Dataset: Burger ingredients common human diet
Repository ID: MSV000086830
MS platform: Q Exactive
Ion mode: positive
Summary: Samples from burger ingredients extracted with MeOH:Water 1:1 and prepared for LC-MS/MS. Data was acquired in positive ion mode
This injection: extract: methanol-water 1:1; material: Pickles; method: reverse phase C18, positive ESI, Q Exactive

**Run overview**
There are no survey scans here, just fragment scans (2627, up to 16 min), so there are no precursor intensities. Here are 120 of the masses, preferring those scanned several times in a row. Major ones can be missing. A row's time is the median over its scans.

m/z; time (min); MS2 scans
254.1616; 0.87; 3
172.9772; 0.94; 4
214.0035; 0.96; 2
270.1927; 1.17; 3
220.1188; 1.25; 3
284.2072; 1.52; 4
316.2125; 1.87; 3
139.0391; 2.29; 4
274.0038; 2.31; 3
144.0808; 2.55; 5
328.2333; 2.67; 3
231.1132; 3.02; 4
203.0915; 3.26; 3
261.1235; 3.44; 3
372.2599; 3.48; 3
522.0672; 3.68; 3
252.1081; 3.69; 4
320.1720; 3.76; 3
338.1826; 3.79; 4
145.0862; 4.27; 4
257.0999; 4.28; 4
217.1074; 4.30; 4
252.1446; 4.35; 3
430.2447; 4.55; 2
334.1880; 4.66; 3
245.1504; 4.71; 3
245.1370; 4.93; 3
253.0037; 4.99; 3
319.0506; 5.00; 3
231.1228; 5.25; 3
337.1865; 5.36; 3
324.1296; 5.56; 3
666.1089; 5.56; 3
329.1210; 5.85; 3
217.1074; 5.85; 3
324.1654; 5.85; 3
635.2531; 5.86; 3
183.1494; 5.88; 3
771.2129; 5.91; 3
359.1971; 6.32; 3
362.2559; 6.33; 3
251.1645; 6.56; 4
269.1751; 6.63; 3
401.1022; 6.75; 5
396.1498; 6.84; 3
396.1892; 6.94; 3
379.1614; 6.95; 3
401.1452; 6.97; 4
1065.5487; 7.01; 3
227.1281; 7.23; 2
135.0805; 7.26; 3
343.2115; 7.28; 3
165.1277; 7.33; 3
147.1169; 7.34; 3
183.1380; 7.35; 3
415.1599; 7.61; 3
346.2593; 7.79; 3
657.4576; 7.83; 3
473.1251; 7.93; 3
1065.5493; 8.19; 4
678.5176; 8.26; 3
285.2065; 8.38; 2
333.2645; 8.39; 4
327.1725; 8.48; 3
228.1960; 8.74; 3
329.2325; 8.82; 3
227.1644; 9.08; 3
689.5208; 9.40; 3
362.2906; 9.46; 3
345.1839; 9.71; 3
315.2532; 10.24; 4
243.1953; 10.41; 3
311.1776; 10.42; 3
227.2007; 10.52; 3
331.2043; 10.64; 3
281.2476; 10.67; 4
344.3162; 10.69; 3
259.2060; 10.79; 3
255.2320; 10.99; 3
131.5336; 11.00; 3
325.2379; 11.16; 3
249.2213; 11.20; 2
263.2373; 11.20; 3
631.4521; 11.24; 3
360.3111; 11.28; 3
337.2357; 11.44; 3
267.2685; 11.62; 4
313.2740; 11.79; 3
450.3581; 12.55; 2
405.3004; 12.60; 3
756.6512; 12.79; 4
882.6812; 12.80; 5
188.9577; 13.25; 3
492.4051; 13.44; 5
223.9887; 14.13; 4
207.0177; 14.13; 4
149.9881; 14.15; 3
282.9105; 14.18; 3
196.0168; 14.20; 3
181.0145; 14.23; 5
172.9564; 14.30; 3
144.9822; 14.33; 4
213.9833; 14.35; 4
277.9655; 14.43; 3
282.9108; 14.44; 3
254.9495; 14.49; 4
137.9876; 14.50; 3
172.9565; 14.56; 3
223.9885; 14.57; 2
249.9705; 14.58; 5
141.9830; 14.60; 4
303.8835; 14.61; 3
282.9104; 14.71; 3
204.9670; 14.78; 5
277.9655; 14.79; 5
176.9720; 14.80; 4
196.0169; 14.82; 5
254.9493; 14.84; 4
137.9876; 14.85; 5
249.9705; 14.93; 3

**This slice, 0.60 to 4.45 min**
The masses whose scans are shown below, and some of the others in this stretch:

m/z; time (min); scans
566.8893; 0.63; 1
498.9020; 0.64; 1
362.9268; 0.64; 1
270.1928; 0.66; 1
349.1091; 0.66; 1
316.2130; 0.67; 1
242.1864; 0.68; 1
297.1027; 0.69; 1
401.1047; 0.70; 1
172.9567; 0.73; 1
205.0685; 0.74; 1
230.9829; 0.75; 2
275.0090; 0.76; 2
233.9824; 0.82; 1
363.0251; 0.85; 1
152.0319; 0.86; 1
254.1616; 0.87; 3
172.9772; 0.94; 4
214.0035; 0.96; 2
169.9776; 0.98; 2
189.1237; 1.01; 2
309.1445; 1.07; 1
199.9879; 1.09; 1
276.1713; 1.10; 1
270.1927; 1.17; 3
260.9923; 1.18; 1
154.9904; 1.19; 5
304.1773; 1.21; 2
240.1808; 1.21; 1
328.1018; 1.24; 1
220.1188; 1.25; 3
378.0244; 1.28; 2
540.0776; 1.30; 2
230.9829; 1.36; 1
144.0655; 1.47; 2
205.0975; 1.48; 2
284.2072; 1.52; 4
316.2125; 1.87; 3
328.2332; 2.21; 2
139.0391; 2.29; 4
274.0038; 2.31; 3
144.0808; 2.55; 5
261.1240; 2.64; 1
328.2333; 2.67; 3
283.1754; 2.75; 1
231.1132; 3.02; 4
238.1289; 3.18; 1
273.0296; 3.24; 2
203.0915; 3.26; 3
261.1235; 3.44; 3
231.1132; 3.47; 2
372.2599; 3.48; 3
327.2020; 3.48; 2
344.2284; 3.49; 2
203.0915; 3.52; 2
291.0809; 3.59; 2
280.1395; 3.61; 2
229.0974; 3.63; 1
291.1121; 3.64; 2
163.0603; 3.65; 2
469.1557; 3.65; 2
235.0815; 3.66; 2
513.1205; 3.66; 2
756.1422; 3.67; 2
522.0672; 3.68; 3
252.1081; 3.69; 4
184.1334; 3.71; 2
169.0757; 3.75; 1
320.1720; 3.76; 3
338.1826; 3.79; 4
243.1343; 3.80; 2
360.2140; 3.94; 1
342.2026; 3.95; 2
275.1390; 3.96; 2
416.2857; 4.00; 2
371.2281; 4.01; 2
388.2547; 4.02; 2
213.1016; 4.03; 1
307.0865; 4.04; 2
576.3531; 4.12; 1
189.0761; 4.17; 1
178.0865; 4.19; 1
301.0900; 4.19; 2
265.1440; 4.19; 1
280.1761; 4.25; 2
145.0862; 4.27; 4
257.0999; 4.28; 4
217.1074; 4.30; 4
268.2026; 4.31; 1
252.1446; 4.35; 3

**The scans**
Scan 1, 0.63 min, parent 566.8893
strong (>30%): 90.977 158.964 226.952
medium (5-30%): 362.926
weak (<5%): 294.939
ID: Reads as salt cluster ion. Estimated probability 0.80.

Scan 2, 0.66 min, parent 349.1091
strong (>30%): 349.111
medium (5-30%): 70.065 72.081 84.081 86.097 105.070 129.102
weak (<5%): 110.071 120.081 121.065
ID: Fragments with one fitting formula: 129.102 C6H13N2O+, 121.065 C8H9O+, 120.081 C8H10N+, 110.071 C5H8N3+, 105.070 C8H9+, 86.097 C5H12N+, 84.081 C5H10N+, 72.081 C4H10N+, 70.065 C4H8N+. No confident formula. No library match.

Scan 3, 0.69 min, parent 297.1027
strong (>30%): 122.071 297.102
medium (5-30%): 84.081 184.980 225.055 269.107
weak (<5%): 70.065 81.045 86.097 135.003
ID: Tentative composition C12H17N4O3S+. Estimated probability 0.78.
Peak formulas, by exact mass: m/z 297.102 precursor; m/z 269.107 C11H17N4O2S+ (CO lost); m/z 122.071 C6H8N3+ (C6H9NO3S lost); m/z 86.097 C5H12N+; m/z 84.081 C5H10N+; m/z 70.065 C4H8N+

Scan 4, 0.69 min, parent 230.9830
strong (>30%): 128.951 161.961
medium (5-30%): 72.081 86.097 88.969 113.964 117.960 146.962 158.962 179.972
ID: Reads as inorganic or metal-containing ion. Estimated probability 0.80.

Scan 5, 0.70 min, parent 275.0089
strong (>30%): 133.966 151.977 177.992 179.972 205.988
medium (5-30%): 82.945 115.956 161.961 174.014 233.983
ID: Reads as inorganic or metal-containing ion. Estimated probability 0.80.

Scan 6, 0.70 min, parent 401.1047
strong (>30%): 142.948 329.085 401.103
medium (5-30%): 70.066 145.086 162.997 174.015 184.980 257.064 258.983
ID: Fragments with one fitting formula: 145.086 C7H13O3+, 70.066 C4H8N+. No confident formula. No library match.

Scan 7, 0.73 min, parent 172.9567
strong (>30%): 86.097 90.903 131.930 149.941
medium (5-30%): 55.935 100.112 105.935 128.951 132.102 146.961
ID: Reads as inorganic or metal-containing ion. Estimated probability 0.80.

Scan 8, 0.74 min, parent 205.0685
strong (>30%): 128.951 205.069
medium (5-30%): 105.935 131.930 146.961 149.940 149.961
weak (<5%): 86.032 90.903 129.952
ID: Tentative composition C6H14NaO6+. A better scan would help confirm this.

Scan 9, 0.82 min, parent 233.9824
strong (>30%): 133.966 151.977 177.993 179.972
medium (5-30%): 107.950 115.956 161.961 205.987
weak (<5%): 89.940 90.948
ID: Reads as inorganic or metal-containing ion. Estimated probability 0.80.

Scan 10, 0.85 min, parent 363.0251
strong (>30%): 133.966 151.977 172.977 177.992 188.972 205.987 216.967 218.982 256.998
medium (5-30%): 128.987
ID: Reads as inorganic or metal-containing ion. Estimated probability 0.80.

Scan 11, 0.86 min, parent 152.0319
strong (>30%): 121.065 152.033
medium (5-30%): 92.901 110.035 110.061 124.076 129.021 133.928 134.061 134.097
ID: Tentative composition C5H7NNaO3+. Another ion of the same compound would help confirm this.

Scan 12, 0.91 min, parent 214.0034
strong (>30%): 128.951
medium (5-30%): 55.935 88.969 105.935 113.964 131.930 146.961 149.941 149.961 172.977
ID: Reads as inorganic or metal-containing ion. Estimated probability 0.80.

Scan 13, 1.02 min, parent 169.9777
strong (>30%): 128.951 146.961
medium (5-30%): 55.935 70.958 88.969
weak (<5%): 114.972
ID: Reads as inorganic or metal-containing ion. Estimated probability 0.80.

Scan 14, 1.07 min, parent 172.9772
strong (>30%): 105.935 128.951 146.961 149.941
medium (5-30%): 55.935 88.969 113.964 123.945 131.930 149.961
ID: Reads as inorganic or metal-containing ion. Estimated probability 0.80.

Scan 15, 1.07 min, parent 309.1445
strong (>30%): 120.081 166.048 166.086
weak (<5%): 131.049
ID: Ion C15H21N2O5+, likely [M+H]+ of C15H20N2O5; structure open. Estimated probability 0.77.
Peak formulas, by exact mass: m/z 166.086 C9H12NO2+ (C6H9NO3 lost); m/z 120.081 C8H10N+ (C7H11NO5 lost)

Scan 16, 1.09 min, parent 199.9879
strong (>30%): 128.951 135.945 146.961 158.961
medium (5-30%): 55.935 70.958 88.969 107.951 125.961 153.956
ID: Reads as inorganic or metal-containing ion. Estimated probability 0.80.

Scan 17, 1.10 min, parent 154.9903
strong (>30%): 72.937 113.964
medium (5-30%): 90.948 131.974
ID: Reads as inorganic or metal-containing ion. Estimated probability 0.80.

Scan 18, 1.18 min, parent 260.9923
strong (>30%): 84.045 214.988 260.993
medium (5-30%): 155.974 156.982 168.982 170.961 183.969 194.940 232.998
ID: Reads as inorganic or metal-containing ion. Estimated probability 0.80.

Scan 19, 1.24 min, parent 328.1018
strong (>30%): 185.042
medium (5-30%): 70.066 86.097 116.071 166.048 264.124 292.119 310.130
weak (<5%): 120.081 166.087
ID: Precursor loses C6H10O5 to 166.048. Fragments with one fitting formula: 116.071 C5H10NO2+, 86.097 C5H12N+, 70.066 C4H8N+. Ranked ion formulas (unconfirmed): C12H19NNaO8+, score 0.12. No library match.

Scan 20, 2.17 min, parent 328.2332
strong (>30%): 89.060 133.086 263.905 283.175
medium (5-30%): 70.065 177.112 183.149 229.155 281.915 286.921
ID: Tentative composition C14H34NO7+. Estimated probability 0.72.
Peak formulas, by exact mass: m/z 283.175 C12H27O7+ (C2H7N lost); m/z 177.112 C8H17O4+; m/z 89.060 C4H9O2+

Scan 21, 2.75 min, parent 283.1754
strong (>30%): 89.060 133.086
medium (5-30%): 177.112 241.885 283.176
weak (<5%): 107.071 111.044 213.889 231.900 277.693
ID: Likely Hexaethylene glycol, OCCOCCOCCOCCOCCOCCO (C12H26O7, [M+H]+). Estimated probability 0.85. Likely class: Organooxygen compounds.
Chance of each structure for C12H26O7 [M+H]+: Hexaethylene glycol, OCCOCCOCCOCCOCCOCCO: 85%; not listed: 15%
Peak formulas, by exact mass: m/z 283.176 precursor; m/z 177.112 C8H17O4+ (C4H10O3 lost); m/z 89.060 C4H9O2+ (C8H18O5 lost)

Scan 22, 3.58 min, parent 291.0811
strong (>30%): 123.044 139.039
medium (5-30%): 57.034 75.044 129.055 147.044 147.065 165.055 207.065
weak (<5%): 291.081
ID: Fragments with one fitting formula: 147.065 C6H11O4+, 139.039 C7H7O3+, 129.055 C6H9O3+, 123.044 C7H7O2+, 75.044 C3H7O2+, 57.034 C3H5O+. Ranked ion formulas (unconfirmed): C12H20O4PS+, score 0.30. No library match.

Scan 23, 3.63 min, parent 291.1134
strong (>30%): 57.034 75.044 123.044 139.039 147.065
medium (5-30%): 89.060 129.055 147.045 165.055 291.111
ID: Fragments with one fitting formula: 123.044 C7H7O2+, 89.060 C4H9O2+, 75.044 C3H7O2+, 57.034 C3H5O+. No confident formula. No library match.

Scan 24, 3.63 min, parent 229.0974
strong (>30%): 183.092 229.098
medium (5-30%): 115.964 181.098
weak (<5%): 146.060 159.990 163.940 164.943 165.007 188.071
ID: The ion is C13H13N2O2+. A better scan would help confirm this. Estimated probability 0.97.
Chance of each structure for C13H12N2O2 [M+H]+: CC1=NC(C(=O)O)Cc2c1[nH]c1ccccc21: 8%; CC1=NCC(C(=O)O)c2c1[nH]c1ccccc21: 3%; 1,2,10,10a-tetrahydrophenazine-1-carboxylic acid, O=C(O)C1CC=CC2=Nc3ccccc3NC21: 3%; not listed: 86%
Peak formulas, by exact mass: m/z 229.098 precursor; m/z 188.071 C11H10NO2+ (C2H3N lost); m/z 183.092 C12H11N2+ (CH2O2 lost)

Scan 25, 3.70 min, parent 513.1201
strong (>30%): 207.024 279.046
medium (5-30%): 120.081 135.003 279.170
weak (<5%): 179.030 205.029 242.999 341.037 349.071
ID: Ranked ion formulas (unconfirmed): C17H25N2O16+, score 0.54. The first would be C17H24N2O16 as [M+H]+. If C17H25N2O16+: fragments: 279.046 C8H11N2O9+, 207.024 C5H7N2O7+, 135.003 C2H3N2O5+, 120.081 C8H10N+. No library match.

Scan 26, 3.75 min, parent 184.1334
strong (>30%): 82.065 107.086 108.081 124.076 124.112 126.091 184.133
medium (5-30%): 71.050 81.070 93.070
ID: The ion is C10H18NO2+. Estimated probability 1.00.
Peak formulas, by exact mass: m/z 184.133 precursor; m/z 126.091 C7H12NO+ (C3H6O lost); m/z 124.112 C8H14N+ (C2H4O2 lost); m/z 124.076 C7H10NO+ (C3H8O lost); m/z 108.081 C7H10N+ (C3H8O2 lost); m/z 107.086 C8H11+ (C2H7NO2 lost); m/z 93.070 C7H9+ (C3H9NO2 lost); m/z 82.065 C5H8N+ (C5H10O2 lost); m/z 81.070 C6H9+ (C4H9NO2 lost); m/z 71.050 C4H7O+ (C6H11NO lost)

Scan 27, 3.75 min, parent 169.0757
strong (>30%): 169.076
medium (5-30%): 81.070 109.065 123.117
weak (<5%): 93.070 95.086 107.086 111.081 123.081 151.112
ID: No confident formula. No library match.

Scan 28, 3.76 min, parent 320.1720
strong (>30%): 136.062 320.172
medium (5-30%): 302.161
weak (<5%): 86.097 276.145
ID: Tentative composition C15H22N5O3+. Estimated probability 0.87.
Peak formulas, by exact mass: m/z 320.172 precursor; m/z 302.161 C15H20N5O2+ (H2O lost); m/z 136.062 C5H6N5+ (C10H16O3 lost)

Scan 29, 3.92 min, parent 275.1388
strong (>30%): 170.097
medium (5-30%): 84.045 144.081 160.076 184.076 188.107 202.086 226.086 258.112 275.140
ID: Ion C15H19N2O3+, likely [M+H]+ of C15H18N2O3; structure open. Estimated probability 0.95.
Chance of each structure for C15H18N2O3 [M+H]+: COC(=O)C1Cc2c([nH]c3ccccc23)C(C(C)O)N1 (in silico): 12%; not listed: 88%
Peak formulas, by exact mass: m/z 275.140 precursor; m/z 258.112 C15H16NO3+ (NH3 lost); m/z 226.086 C14H12NO2+; m/z 202.086 C12H12NO2+ (C3H7NO lost); m/z 188.107 C12H14NO+ (C3H5NO2 lost); m/z 184.076 C12H10NO+ (C3H9NO2 lost); m/z 170.097 C12H12N+ (C3H7NO3 lost); m/z 160.076 C10H10NO+ (C5H9NO2 lost); m/z 144.081 C10H10N+ (C5H9NO3 lost); m/z 84.045 C4H6NO+ (C11H13NO2 lost)

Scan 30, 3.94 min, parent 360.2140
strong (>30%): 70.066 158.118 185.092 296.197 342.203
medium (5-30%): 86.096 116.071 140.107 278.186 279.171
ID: Ion C16H30N3O6+, likely [M+H]+ of C16H29N3O6; structure open. Estimated probability 0.91. Likely class: Carboxylic acids and derivatives.
Peak formulas, by exact mass: m/z 342.203 C16H28N3O5+ (H2O lost); m/z 296.197 C15H26N3O3+ (CH2O2 + H2O lost); m/z 279.171 C15H23N2O3+; m/z 278.186 C15H24N3O2+; m/z 185.092 C8H13N2O3+ (C8H17NO3 lost); m/z 158.118 C8H16NO2+; m/z 140.107 C8H14NO+; m/z 116.071 C5H10NO2+; m/z 86.096 C5H12N+; m/z 70.066 C4H8N+

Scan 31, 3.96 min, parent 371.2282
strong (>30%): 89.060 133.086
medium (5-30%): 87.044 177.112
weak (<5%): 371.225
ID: C16H34O9, seen as [M+H]+; assigned to Octaethylene glycol, OCCOCCOCCOCCOCCOCCOCCOCCO. Estimated probability 0.92.
Chance of each structure for C16H34O9 [M+H]+: Octaethylene glycol, OCCOCCOCCOCCOCCOCCOCCOCCO: 92%; not listed: 8%
Peak formulas, by exact mass: m/z 371.225 precursor; m/z 177.112 C8H17O4+ (C8H18O5 lost); m/z 89.060 C4H9O2+; m/z 87.044 C4H7O2+

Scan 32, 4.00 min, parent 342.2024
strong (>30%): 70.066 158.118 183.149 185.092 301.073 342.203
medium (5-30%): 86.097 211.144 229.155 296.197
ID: Elutes with scan 30, and together they fit one molecule, C16H29N3O6, as [M+H]+ there and [M+H-H2O]+ here. So this ion is probably C16H28N3O5+.
Peak formulas, by exact mass: m/z 342.203 precursor; m/z 296.197 C15H26N3O3+ (CH2O2 lost); m/z 229.155 C11H21N2O3+ (C5H7NO2 lost); m/z 211.144 C11H19N2O2+ (C5H9NO3 lost); m/z 185.092 C8H13N2O3+ (C8H15NO2 lost); m/z 183.149 C10H19N2O+ (C6H9NO4 lost); m/z 158.118 C8H16NO2+ (C8H12N2O3 lost); m/z 86.097 C5H12N+; m/z 70.066 C4H8N+

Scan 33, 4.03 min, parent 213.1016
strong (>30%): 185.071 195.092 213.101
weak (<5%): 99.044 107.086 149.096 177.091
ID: Ion C13H13N2O+, likely [M+H]+ of C13H12N2O; structure open. Estimated probability 0.97.
Chance of each structure for C13H12N2O [M+H]+: Cordysinin C, CC(O)c1nccc2c1[nH]c1ccccc12: 14%; 2-(9H-beta-Carbolin-1-yl)ethanol, OCCc1nccc2c1[nH]c1ccccc12: 6%; 1-(1H-perimidin-2-yl)ethanol, CC(O)C1=Nc2cccc3cccc(c23)N1: 4%; 1-(9H-pyrido[3,4-b]indol-3-yl)ethanol, CC(O)c1cc2c(cn1)[nH]c1ccccc12: 3%; not listed: 73%
Peak formulas, by exact mass: m/z 213.101 precursor; m/z 195.092 C13H11N2+ (H2O lost); m/z 185.071 C11H9N2O+ (C2H4 lost)

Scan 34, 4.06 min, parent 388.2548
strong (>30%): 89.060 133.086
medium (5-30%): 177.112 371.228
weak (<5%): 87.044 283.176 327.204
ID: Appears at about the same time as scan 31, and together they fit one molecule, C16H34O9, as [M+H]+ there and [M+NH4]+ here. C16H34O9, seen as [M+NH4]+; assigned to Octaethylene glycol, OCCOCCOCCOCCOCCOCCOCCOCCO. Estimated probability 0.91.
Chance of each structure for C16H34O9 [M+NH4]+: Octaethylene glycol, OCCOCCOCCOCCOCCOCCOCCOCCO: 91%; not listed: 9%
Peak formulas, by exact mass: m/z 371.228 C16H35O9+ (NH3 lost); m/z 177.112 C8H17O4+; m/z 89.060 C4H9O2+

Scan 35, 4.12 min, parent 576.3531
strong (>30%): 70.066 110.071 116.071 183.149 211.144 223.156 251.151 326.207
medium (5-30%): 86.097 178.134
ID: Ion C28H46N7O6+, likely [M+H]+ of C28H45N7O6; structure open. Estimated probability 1.00.
Peak formulas, by exact mass: m/z 326.207 C16H28N3O4+; m/z 251.151 C12H19N4O2+; m/z 223.156 C11H19N4O+; m/z 211.144 C11H19N2O2+; m/z 183.149 C10H19N2O+; m/z 178.134 C10H16N3+; m/z 116.071 C5H10NO2+; m/z 110.071 C5H8N3+; m/z 86.097 C5H12N+; m/z 70.066 C4H8N+

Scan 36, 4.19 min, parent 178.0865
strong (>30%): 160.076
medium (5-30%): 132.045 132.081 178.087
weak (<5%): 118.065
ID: Ion C10H12NO2+, likely [M+H]+ of C10H11NO2; structure open. Estimated probability 0.90.
Chance of each structure for C10H11NO2 [M+H]+: 3-(2-hydroxyethyl)-1,3-dihydroindol-2-one, O=C1Nc2ccccc2C1CCO: 9%; 3-hydroxy-1,3,4,5-tetrahydro-1-benzazepin-2-one, O=C1Nc2ccccc2CCC1O: 8%; 3a-Hydroxyfuroindoline, OC12CCOC1Nc1ccccc12: 4%; CC1c2ccccc2NC(=O)C1O (in silico): 3%; not listed: 76%
Peak formulas, by exact mass: m/z 178.087 precursor; m/z 160.076 C10H10NO+ (H2O lost); m/z 132.081 C9H10N+ (CH2O2 lost); m/z 132.045 C8H6NO+ (C2H6O lost)

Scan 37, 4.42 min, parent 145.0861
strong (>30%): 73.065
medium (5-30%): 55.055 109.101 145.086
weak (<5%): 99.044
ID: The ion is C7H13O3+. Estimated probability 0.98.
Peak formulas, by exact mass: m/z 145.086 precursor; m/z 73.065 C4H9O+ (C3H4O2 lost); m/z 55.055 C4H7+ (C3H6O3 lost)

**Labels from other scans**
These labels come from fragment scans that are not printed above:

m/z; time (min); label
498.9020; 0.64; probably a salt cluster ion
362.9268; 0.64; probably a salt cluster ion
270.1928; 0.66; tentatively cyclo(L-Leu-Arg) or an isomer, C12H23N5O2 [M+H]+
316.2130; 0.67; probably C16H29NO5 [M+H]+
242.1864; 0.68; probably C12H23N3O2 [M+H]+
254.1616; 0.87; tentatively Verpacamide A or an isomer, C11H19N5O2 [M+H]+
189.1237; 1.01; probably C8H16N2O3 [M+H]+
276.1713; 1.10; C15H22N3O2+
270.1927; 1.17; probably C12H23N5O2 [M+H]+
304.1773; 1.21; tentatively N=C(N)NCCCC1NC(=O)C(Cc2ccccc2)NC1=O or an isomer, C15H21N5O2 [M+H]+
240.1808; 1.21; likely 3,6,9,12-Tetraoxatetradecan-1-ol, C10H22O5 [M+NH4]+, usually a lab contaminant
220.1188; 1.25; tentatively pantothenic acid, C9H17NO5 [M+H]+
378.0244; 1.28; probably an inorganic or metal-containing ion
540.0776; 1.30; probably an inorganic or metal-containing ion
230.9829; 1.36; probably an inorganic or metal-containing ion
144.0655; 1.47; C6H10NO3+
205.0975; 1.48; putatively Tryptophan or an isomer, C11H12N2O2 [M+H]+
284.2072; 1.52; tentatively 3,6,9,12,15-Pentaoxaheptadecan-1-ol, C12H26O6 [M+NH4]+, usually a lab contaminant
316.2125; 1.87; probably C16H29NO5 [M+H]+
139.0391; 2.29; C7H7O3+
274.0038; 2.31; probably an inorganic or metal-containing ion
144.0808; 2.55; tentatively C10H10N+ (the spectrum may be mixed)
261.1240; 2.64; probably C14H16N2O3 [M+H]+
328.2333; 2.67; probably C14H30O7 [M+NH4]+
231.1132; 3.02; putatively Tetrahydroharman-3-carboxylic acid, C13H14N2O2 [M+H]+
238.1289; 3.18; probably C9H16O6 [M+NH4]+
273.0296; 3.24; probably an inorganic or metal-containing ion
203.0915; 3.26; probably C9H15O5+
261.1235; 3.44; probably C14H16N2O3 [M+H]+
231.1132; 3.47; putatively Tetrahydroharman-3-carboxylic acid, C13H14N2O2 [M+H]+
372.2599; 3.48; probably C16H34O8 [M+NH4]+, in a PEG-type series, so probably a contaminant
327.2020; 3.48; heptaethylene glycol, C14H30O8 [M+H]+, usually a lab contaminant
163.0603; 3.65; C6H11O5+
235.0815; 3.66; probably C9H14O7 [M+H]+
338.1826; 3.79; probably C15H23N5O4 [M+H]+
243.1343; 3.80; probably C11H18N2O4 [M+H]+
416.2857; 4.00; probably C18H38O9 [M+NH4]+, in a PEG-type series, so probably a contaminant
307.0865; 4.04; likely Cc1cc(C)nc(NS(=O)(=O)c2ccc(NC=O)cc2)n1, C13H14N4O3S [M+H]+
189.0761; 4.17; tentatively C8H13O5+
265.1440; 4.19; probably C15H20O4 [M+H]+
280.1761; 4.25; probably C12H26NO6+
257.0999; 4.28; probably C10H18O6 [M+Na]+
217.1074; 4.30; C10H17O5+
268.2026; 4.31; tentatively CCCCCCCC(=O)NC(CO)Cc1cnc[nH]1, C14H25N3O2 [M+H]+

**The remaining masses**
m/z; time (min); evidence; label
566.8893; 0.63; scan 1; probably a salt cluster ion
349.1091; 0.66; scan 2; no label
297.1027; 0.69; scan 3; tentatively C12H17N4O3S+
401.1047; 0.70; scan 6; no label
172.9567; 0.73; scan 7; probably an inorganic or metal-containing ion
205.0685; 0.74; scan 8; tentatively C6H14NaO6+
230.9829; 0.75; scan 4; probably an inorganic or metal-containing ion
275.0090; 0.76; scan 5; probably an inorganic or metal-containing ion
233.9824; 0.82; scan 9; probably an inorganic or metal-containing ion
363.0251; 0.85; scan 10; probably an inorganic or metal-containing ion
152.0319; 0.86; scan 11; tentatively C5H7NNaO3+
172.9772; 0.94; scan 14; probably an inorganic or metal-containing ion
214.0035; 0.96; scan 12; probably an inorganic or metal-containing ion
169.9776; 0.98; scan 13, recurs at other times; probably an inorganic or metal-containing ion (perhaps background, or a peak's tail)
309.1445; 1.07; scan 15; probably C15H20N2O5 [M+H]+
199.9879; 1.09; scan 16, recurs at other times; probably an inorganic or metal-containing ion (perhaps background, or a peak's tail)
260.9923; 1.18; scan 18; probably an inorganic or metal-containing ion
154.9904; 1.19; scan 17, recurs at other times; probably an inorganic or metal-containing ion (perhaps background, or a peak's tail)
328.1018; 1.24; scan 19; no label
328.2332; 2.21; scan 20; tentatively C14H34NO7+
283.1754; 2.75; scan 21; likely Hexaethylene glycol, C12H26O7 [M+H]+, usually a lab contaminant
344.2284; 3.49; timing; probably [M+NH4]+ of the molecule that gives 327.2020 (heptaethylene glycol), usually a lab contaminant
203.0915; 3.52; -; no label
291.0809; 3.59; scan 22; no label
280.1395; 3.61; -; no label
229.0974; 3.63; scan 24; probably C13H13N2O2+
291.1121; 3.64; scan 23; no label
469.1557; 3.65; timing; probably [2M+H]+ of the molecule that gives 235.0815 (C9H14O7)
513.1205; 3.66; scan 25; no label
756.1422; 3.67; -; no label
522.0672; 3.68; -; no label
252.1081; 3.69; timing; probably [M+NH4]+ of the molecule that gives 235.0815 (C9H14O7)
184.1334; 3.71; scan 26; C10H18NO2+
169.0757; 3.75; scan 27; no label
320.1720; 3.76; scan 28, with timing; probably [M+H-H2O]+ of the molecule that gives 338.1826 (C15H23N5O4)
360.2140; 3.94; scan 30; probably C16H29N3O6 [M+H]+
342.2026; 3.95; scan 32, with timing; probably [M+H-H2O]+ of the molecule that gives 360.2140 (C16H29N3O6)
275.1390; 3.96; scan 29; probably C15H18N2O3 [M+H]+
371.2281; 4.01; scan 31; Octaethylene glycol, C16H34O9 [M+H]+, usually a lab contaminant
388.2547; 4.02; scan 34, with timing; probably [M+NH4]+ of the molecule that gives 371.2281 (Octaethylene glycol), usually a lab contaminant
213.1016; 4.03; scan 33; probably C13H12N2O [M+H]+
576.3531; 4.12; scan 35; probably C28H45N7O6 [M+H]+
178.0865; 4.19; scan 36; probably C10H11NO2 [M+H]+
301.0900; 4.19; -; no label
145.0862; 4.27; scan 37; C7H13O3+
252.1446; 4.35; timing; probably [M+NH4]+ of the molecule that gives 257.0999 (C10H18O6)

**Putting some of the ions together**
- At 3.48 min, 2 masses probably come from one molecule, heptaethylene glycol (C14H30O8), usually a lab contaminant: 327.2020 [M+H]+ and 344.2284 [M+NH4]+.
- At 3.66 min, 3 masses probably come from one molecule, C9H14O7: 235.0815 [M+H]+, 252.1081 [M+NH4]+ and 469.1557 [2M+H]+.
- At 3.79 min, 2 masses probably come from one molecule, C15H23N5O4: 338.1826 [M+H]+ and 320.1720 [M+H-H2O]+.
- At 3.94 min, 2 masses probably come from one molecule, C16H29N3O6: 360.2140 [M+H]+ and 342.2026 [M+H-H2O]+.
- At 4.01 min, 2 masses probably come from one molecule, Octaethylene glycol (C16H34O9), usually a lab contaminant: 371.2281 [M+H]+ and 388.2547 [M+NH4]+.
- At 4.28 min, 2 masses probably come from one molecule, C10H18O6: 257.0999 [M+Na]+ and 252.1446 [M+NH4]+.